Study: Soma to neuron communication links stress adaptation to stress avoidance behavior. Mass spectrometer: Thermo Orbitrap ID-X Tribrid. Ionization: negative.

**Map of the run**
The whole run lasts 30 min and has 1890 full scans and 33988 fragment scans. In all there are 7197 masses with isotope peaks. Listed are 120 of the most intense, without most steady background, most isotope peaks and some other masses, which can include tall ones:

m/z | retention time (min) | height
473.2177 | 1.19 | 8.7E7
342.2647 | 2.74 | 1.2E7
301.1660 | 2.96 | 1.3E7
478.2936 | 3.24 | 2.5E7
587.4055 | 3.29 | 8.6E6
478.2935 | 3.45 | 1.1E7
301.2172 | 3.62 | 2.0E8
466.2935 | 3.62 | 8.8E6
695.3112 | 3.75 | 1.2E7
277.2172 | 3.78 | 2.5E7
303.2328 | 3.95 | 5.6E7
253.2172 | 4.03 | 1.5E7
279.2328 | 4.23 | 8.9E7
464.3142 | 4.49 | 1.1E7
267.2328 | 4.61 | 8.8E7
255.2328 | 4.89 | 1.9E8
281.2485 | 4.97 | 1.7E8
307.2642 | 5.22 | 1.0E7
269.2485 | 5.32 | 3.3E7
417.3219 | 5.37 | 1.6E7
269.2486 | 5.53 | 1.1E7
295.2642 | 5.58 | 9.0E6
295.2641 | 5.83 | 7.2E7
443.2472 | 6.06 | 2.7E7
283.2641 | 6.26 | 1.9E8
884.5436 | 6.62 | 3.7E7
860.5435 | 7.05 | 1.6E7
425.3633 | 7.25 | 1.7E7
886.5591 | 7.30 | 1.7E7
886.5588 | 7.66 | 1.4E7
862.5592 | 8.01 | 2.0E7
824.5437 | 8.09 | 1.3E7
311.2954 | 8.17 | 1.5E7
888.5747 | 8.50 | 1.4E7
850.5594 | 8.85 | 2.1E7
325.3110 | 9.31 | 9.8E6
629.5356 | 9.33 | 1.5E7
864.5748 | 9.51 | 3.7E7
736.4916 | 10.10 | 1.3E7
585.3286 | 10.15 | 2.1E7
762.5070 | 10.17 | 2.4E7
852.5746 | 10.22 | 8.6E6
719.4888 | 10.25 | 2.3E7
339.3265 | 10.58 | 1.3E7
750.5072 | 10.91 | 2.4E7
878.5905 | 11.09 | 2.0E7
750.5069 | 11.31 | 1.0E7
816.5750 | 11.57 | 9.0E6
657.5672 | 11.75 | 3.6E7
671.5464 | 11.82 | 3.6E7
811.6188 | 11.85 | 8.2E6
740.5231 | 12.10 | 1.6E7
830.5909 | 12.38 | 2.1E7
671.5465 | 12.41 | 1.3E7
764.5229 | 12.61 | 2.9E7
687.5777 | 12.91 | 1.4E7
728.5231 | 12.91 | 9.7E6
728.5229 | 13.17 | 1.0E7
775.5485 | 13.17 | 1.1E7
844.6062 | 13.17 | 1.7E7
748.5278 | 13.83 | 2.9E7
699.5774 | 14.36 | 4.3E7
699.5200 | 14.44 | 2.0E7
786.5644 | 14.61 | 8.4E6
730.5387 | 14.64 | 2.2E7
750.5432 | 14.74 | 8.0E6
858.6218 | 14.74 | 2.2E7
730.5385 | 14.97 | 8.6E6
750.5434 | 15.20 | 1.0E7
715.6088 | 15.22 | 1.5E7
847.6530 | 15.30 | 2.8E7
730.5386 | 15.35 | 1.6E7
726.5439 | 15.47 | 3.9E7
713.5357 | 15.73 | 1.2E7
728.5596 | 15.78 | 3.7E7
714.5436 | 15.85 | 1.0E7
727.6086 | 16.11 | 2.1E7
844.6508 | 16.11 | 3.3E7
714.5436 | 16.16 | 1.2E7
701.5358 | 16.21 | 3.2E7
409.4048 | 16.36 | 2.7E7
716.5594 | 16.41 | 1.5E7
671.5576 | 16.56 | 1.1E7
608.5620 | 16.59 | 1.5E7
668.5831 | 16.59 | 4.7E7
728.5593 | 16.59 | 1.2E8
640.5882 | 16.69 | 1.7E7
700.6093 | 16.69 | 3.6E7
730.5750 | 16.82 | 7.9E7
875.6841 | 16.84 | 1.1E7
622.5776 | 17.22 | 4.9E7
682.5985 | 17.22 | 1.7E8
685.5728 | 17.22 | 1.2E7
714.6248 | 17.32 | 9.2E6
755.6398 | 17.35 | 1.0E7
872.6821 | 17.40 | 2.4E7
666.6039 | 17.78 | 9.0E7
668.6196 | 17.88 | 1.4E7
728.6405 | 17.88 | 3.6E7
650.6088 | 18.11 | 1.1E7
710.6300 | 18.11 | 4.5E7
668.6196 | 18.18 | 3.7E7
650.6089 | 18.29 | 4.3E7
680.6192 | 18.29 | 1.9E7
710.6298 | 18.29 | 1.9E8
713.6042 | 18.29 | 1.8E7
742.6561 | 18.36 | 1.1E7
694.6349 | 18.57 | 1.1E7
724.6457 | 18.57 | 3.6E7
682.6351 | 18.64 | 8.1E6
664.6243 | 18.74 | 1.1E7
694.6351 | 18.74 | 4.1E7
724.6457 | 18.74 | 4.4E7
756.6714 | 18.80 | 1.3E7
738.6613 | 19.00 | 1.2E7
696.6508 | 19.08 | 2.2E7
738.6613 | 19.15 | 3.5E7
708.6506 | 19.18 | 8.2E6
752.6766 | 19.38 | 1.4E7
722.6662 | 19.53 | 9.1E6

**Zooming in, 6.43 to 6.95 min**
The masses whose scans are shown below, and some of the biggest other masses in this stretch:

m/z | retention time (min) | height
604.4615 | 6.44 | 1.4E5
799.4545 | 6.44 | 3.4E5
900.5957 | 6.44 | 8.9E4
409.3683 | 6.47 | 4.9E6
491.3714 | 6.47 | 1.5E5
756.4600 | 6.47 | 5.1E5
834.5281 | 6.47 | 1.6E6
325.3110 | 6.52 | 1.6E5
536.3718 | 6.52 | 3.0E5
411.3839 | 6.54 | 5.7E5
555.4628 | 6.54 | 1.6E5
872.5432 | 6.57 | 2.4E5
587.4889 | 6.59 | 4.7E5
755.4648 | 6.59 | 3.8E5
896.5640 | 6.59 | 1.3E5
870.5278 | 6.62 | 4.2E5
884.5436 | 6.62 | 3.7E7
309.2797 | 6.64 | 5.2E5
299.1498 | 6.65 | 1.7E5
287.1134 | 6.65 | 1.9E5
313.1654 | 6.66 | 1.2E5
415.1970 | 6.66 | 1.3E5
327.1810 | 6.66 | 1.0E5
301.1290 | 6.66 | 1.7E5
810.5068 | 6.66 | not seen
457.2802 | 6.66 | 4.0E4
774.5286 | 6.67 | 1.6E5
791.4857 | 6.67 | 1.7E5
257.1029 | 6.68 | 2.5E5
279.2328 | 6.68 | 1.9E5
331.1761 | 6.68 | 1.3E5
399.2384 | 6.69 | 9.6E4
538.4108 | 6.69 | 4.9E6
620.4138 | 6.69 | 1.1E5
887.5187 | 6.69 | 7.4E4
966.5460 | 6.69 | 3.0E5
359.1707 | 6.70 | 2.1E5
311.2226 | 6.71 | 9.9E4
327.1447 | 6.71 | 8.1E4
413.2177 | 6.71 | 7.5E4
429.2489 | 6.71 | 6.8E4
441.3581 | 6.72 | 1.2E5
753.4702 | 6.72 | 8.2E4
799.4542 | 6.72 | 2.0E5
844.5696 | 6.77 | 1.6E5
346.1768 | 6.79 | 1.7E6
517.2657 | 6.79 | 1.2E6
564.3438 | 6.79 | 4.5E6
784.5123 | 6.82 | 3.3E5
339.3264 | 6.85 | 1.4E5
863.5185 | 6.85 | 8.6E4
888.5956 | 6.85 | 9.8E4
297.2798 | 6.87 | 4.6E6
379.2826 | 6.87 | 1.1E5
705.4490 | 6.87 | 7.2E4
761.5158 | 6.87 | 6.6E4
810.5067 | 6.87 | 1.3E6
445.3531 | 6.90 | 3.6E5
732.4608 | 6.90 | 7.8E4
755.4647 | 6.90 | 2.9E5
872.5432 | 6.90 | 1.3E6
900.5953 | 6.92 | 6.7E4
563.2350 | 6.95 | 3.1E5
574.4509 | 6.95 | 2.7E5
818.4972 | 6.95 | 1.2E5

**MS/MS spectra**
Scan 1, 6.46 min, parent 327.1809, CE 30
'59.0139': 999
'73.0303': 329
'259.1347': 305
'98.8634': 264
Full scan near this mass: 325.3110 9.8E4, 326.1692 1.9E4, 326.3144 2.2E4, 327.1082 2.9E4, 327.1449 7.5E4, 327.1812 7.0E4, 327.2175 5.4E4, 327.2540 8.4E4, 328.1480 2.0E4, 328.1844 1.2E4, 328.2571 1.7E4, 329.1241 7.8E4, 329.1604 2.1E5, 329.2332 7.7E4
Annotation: The ion is C17H27O6-.
Fragment ions:
259.1347: C16H19O3-
73.0303: C3H5O2-
59.0139: C2H3O2-

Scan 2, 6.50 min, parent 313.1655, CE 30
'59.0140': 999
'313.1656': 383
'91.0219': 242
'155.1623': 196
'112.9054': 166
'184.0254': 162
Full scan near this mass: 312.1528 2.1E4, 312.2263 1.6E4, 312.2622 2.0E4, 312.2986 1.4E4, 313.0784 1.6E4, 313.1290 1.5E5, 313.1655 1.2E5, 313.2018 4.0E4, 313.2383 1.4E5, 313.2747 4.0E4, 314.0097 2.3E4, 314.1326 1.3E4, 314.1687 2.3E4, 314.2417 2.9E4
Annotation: Tentative composition C16H25O6-. This scan alone may not settle the call. The spectrum may be mixed.
Fragment ions:
313.1656: precursor
59.0140: C2H3O2-

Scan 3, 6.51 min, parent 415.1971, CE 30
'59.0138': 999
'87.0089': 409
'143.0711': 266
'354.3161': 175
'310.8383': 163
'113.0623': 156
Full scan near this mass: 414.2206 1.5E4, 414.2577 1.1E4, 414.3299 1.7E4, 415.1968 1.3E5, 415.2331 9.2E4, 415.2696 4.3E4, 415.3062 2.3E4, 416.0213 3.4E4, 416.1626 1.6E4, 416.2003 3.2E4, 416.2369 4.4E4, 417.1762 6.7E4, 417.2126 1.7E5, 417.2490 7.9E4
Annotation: Tentative composition C20H31O9-. The spectrum may be mixed.
Fragment ions:
143.0711: C7H11O3-
87.0089: C3H3O3-
59.0138: C2H3O2-

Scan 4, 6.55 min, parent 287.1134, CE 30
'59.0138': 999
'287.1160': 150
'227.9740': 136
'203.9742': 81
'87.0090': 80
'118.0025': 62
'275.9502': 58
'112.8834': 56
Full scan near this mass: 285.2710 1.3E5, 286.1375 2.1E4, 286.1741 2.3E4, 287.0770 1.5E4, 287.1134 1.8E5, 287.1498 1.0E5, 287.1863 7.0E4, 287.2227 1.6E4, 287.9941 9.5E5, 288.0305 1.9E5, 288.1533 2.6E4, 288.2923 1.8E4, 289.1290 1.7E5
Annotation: Tentative composition C13H19O7-. The spectrum may be mixed.
Fragment ions:
287.1160: precursor
87.0090: C3H3O3-
59.0138: C2H3O2-

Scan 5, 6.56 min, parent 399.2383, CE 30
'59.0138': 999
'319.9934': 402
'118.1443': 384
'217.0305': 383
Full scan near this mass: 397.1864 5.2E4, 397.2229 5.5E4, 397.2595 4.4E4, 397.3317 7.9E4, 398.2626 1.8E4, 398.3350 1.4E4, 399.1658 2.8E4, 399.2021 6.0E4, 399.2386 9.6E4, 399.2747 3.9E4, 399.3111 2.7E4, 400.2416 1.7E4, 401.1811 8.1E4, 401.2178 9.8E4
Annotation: The ion is C21H35O7-. The spectrum may be mixed.

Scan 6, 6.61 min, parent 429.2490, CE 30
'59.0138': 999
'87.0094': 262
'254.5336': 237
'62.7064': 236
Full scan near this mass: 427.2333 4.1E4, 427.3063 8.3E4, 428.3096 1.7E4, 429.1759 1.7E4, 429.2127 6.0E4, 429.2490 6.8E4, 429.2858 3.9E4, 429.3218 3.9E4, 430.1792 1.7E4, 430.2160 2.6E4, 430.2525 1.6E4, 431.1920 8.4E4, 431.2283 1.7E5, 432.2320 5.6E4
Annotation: Tentative composition C22H37O8-. The spectrum may be mixed.
Fragment ions:
87.0094: C3H3O3-
59.0138: C2H3O2-

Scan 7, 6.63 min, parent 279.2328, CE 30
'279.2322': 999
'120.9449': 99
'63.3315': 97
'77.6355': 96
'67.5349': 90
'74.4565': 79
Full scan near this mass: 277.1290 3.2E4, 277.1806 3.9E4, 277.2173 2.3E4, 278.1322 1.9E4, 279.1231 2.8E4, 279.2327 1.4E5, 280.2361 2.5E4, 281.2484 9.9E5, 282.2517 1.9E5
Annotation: Tentative composition C18H31O2-. This ion alone may not settle the call.

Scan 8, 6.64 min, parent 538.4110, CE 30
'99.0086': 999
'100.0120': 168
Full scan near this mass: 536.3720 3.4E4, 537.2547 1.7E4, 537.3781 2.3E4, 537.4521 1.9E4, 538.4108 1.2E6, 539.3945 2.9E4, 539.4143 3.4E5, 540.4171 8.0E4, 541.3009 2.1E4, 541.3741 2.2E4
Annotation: Ranked ion formulas (unconfirmed): C31H56NO6- 0.76.

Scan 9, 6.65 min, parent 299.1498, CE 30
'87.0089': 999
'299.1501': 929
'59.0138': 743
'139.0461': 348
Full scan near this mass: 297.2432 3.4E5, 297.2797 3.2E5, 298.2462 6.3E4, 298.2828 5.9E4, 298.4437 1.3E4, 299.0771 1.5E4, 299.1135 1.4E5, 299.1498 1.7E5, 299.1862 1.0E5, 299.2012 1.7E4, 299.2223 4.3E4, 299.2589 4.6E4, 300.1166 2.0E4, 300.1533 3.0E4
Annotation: The ion is C15H23O6-.
Fragment ions:
299.1501: precursor
87.0089: C3H3O3-
59.0138: C2H3O2-

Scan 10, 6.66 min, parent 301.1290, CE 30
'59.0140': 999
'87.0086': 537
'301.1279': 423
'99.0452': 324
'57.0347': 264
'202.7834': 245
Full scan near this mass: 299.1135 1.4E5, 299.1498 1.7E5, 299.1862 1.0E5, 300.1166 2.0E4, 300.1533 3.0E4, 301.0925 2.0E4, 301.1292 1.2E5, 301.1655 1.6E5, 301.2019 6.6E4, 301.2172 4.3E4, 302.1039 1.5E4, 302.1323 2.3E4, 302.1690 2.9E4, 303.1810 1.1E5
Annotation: The ion is C14H21O7-.
Fragment ions:
301.1279: precursor
99.0452: C5H7O2-
87.0086: C3H3O3-
59.0140: C2H3O2-
57.0347: C3H5O-

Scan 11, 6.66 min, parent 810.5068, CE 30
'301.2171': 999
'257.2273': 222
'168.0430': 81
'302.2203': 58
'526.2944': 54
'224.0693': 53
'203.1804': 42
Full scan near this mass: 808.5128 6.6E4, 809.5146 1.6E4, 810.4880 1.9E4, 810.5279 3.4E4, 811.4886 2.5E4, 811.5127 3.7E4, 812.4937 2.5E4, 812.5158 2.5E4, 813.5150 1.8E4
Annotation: C47H73NO8P-; most likely C47H74NO8P as [M-H]-. No structure assigned. Class: Glycerophospholipids.
Fragment ions:
526.2944: C27H45NO7P-
301.2171: C20H29O2-
257.2273: C19H29-
224.0693: C7H15NO5P-
203.1804: C15H23-
168.0430: C4H11NO4P-

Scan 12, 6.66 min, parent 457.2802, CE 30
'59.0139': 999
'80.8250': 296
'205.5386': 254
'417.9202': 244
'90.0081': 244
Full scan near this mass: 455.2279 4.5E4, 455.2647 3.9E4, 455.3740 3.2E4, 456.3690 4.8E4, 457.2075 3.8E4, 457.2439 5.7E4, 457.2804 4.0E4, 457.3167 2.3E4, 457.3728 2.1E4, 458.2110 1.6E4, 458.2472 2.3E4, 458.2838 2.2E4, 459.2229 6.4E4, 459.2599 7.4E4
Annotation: Tentative composition C24H41O8-. This scan alone may not settle the call. Some main peaks are unassigned, so the spectrum may be mixed. The spectrum may be mixed.

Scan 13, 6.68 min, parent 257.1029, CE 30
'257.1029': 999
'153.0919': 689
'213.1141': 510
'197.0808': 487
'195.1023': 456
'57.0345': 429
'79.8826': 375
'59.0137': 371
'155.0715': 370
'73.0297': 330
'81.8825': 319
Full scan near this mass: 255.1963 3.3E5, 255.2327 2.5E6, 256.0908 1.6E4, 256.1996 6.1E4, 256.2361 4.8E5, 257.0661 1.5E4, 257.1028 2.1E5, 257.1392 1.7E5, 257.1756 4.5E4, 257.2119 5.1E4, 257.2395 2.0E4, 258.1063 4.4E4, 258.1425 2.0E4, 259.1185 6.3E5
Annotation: The ion is C12H17O6-.
Fragment ions:
257.1029: precursor
213.1141: C11H17O4- (loss of CO2)
195.1023: C11H15O3- (loss of CH2O3)
155.0715: C8H11O3- (loss of C4H6O3)
153.0919: C9H13O2- (loss of C3H4O4)
73.0297: C3H5O2- (loss of C9H12O4)
59.0137: C2H3O2- (loss of C10H14O4)
57.0345: C3H5O-

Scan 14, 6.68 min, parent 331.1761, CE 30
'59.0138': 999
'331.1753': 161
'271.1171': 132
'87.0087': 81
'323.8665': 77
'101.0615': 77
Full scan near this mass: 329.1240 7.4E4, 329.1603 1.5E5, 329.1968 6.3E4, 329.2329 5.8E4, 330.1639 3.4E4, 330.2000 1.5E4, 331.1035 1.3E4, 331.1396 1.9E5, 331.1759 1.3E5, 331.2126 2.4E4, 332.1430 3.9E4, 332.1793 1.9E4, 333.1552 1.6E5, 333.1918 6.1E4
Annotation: The ion is C16H27O7-.
Fragment ions:
331.1753: precursor
101.0615: C5H9O2-
87.0087: C3H3O3-
59.0138: C2H3O2-

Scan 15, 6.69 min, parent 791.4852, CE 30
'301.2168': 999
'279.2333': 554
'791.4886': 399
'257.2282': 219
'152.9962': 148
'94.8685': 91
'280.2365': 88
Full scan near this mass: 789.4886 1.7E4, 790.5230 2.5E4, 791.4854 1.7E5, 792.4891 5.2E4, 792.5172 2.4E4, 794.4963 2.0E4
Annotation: phosphatidylglycerol (or its isomer BMP); PG 18:2_20:5; C44H73O10P; [M-H]-. Chain lengths come from the fragments; sn-positions and double-bond positions are open.
Fragment ions:
791.4886: precursor
301.2168: C20H29O2-
279.2333: C18H31O2-
257.2282: C19H29-
152.9962: C3H6O5P-

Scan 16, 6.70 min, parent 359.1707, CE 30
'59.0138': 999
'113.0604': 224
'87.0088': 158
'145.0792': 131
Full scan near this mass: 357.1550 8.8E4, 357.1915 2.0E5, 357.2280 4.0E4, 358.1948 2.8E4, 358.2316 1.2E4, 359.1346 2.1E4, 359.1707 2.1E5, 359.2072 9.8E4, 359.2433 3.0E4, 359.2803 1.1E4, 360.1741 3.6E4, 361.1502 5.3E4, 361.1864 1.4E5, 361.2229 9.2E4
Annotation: The ion is C17H27O8-.
Fragment ions:
113.0604: C6H9O2-
87.0088: C3H3O3-
59.0138: C2H3O2-

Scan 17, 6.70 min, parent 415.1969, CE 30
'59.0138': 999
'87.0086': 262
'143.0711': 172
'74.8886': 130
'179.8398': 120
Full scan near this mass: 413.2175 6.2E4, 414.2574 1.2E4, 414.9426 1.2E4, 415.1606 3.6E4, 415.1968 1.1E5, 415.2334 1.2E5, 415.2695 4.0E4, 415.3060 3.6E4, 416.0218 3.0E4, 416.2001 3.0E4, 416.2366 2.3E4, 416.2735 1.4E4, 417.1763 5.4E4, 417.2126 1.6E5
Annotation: Tentative composition C20H31O9-. The spectrum may be mixed.
Fragment ions:
143.0711: C7H11O3-
87.0086: C3H3O3-
59.0138: C2H3O2-

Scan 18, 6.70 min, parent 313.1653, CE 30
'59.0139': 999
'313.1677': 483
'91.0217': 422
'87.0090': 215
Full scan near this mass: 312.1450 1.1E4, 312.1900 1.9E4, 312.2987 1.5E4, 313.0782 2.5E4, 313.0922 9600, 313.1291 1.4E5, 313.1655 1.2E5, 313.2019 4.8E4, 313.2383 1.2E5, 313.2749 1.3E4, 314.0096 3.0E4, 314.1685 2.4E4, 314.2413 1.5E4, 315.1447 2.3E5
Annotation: Tentative composition C16H25O6-. This scan alone may not settle the call. The spectrum may be mixed.
Fragment ions:
313.1677: precursor
87.0090: C3H3O3-
59.0139: C2H3O2-

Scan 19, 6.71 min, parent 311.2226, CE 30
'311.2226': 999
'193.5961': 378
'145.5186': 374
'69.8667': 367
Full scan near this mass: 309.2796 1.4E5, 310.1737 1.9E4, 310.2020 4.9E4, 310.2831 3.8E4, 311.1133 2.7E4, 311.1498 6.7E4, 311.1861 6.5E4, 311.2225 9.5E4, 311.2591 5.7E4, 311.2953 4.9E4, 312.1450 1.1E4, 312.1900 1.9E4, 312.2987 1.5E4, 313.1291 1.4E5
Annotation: The ion is C18H31O4-. This scan alone may not settle the call. The spectrum may be mixed.

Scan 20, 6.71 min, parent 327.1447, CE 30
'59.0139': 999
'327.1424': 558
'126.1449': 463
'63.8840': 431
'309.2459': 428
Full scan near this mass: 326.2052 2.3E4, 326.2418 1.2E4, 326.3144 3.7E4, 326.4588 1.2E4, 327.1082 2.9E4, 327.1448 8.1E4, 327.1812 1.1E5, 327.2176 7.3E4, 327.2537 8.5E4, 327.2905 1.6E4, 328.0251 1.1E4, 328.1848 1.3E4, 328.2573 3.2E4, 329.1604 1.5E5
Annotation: Tentative composition C16H23O7-. This scan alone may not settle the call. The spectrum may be mixed.

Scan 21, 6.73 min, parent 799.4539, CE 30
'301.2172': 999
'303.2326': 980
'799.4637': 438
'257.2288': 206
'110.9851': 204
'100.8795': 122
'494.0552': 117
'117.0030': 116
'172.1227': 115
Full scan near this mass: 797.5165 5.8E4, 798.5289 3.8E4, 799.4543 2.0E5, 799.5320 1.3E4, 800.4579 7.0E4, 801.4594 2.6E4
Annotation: Tentative composition C45H68O10P-. Class: Glycerophospholipids.
Fragment ions:
799.4637: precursor
303.2326: C20H31O2-
301.2172: C20H29O2-
110.9851: CH4O4P-

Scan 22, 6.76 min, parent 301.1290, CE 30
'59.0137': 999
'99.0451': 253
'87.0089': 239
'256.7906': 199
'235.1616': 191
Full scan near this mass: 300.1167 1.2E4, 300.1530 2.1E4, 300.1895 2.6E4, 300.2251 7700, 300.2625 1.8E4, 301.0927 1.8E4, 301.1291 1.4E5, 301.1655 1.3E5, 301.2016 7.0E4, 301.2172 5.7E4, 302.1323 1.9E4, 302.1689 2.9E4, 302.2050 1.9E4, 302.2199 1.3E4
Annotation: The ion is C14H21O7-.
Fragment ions:
99.0451: C5H7O2-
87.0089: C3H3O3-
59.0137: C2H3O2-

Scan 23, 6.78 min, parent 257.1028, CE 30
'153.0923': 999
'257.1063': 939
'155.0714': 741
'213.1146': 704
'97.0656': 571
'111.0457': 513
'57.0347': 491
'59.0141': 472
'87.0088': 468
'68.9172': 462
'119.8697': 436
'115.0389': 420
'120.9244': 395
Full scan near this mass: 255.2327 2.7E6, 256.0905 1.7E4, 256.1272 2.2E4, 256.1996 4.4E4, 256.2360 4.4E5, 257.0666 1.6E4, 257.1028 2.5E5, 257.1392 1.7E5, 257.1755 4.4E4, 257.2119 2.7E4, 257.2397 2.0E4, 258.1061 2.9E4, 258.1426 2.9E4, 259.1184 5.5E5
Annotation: The ion is C12H17O6-.
Fragment ions:
155.0714: C8H11O3- (loss of C4H6O3)
153.0923: C9H13O2- (loss of C3H4O4)
111.0457: C6H7O2- (loss of C6H10O4)
97.0656: C6H9O- (loss of C6H8O5)
87.0088: C3H3O3- (loss of C9H14O3)
59.0141: C2H3O2- (loss of C10H14O4)
57.0347: C3H5O-

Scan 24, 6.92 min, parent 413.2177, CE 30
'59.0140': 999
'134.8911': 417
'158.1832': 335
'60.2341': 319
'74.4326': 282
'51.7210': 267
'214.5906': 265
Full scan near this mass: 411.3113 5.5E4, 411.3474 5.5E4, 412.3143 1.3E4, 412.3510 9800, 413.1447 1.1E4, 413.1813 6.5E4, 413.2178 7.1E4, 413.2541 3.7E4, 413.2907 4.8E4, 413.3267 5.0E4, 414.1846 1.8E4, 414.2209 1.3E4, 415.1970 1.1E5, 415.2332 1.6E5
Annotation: Tentative composition C21H33O8-. Some main peaks are unassigned, so the spectrum may be mixed. The spectrum may be mixed.

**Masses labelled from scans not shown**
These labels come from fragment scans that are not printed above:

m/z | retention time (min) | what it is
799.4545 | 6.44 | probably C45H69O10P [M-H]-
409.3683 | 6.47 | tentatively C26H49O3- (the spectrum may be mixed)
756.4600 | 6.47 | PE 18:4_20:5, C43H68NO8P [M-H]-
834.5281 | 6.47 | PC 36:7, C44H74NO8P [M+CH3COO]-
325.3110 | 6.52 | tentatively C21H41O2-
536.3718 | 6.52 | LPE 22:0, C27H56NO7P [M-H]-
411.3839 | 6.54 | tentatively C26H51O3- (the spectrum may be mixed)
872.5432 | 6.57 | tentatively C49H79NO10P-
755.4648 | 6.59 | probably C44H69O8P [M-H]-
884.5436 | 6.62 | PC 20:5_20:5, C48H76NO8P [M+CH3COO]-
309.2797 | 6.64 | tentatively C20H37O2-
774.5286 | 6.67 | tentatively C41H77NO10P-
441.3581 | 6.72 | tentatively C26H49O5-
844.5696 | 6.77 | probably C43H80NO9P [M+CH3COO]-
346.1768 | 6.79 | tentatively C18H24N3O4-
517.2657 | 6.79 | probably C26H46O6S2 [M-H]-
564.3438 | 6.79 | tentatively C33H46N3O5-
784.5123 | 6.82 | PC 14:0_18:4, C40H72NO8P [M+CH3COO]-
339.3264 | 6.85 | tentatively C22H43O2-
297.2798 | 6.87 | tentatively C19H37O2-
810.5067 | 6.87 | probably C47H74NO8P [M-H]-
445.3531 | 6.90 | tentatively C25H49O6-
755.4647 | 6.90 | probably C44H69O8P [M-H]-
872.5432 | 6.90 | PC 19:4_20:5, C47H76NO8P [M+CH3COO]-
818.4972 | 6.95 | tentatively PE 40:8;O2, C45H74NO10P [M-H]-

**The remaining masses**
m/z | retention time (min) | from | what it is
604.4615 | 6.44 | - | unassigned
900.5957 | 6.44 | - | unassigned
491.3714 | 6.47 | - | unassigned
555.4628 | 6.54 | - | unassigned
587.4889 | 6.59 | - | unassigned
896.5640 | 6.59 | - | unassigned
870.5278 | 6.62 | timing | probably [M+HCOO]- of the molecule that gives 884.5436 (PC 20:5_20:5)
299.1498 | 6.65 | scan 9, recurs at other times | C15H23O6- (perhaps background, or a peak's tail)
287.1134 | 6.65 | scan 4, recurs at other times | tentatively C13H19O7- (the spectrum may be mixed) (perhaps background, or a peak's tail)
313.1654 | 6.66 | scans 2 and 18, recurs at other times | tentatively C16H25O6- (the spectrum may be mixed) (perhaps background, or a peak's tail)
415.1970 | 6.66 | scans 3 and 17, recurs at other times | tentatively C20H31O9- (the spectrum may be mixed) (perhaps background, or a peak's tail)
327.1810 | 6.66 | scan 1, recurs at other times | C17H27O6- (perhaps background, or a peak's tail)
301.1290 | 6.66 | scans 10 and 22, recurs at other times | C14H21O7- (perhaps background, or a peak's tail)
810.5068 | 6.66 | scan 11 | probably C47H74NO8P [M-H]- (not in the survey scan, so doubtful)
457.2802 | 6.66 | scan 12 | tentatively C24H41O8- (the spectrum may be mixed)
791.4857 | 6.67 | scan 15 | PG 18:2_20:5 or its isomer BMP, C44H73O10P [M-H]-
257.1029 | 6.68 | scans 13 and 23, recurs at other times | C12H17O6- (perhaps background, or a peak's tail)
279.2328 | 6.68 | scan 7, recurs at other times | tentatively C18H31O2- (perhaps background, or a peak's tail)
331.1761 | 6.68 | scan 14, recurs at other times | C16H27O7- (perhaps background, or a peak's tail)
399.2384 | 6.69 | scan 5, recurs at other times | probably C21H35O7- (the spectrum may be mixed) (perhaps background, or a peak's tail)
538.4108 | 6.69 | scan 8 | unassigned
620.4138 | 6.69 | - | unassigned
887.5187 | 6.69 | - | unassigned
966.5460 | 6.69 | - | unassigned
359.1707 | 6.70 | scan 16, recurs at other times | C17H27O8- (perhaps background, or a peak's tail)
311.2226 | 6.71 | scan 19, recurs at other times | probably C18H31O4- (the spectrum may be mixed) (perhaps background, or a peak's tail)
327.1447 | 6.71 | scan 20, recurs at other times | tentatively C16H23O7- (the spectrum may be mixed) (perhaps background, or a peak's tail)
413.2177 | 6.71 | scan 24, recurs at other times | tentatively C21H33O8- (the spectrum may be mixed) (perhaps background, or a peak's tail)
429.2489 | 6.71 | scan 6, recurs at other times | tentatively C22H37O8- (the spectrum may be mixed) (perhaps background, or a peak's tail)
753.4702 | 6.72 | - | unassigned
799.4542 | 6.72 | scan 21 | tentatively C45H68O10P-
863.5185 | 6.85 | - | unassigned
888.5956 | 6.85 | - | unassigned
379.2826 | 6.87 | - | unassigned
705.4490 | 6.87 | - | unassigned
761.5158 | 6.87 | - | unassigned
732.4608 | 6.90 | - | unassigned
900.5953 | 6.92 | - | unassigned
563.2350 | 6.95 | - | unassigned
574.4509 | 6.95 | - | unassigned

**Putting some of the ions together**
- At 6.62 min, 2 masses probably come from one molecule, PC 20:5_20:5 (C48H76NO8P): 884.5436 [M+CH3COO]- and 870.5278 [M+HCOO]-.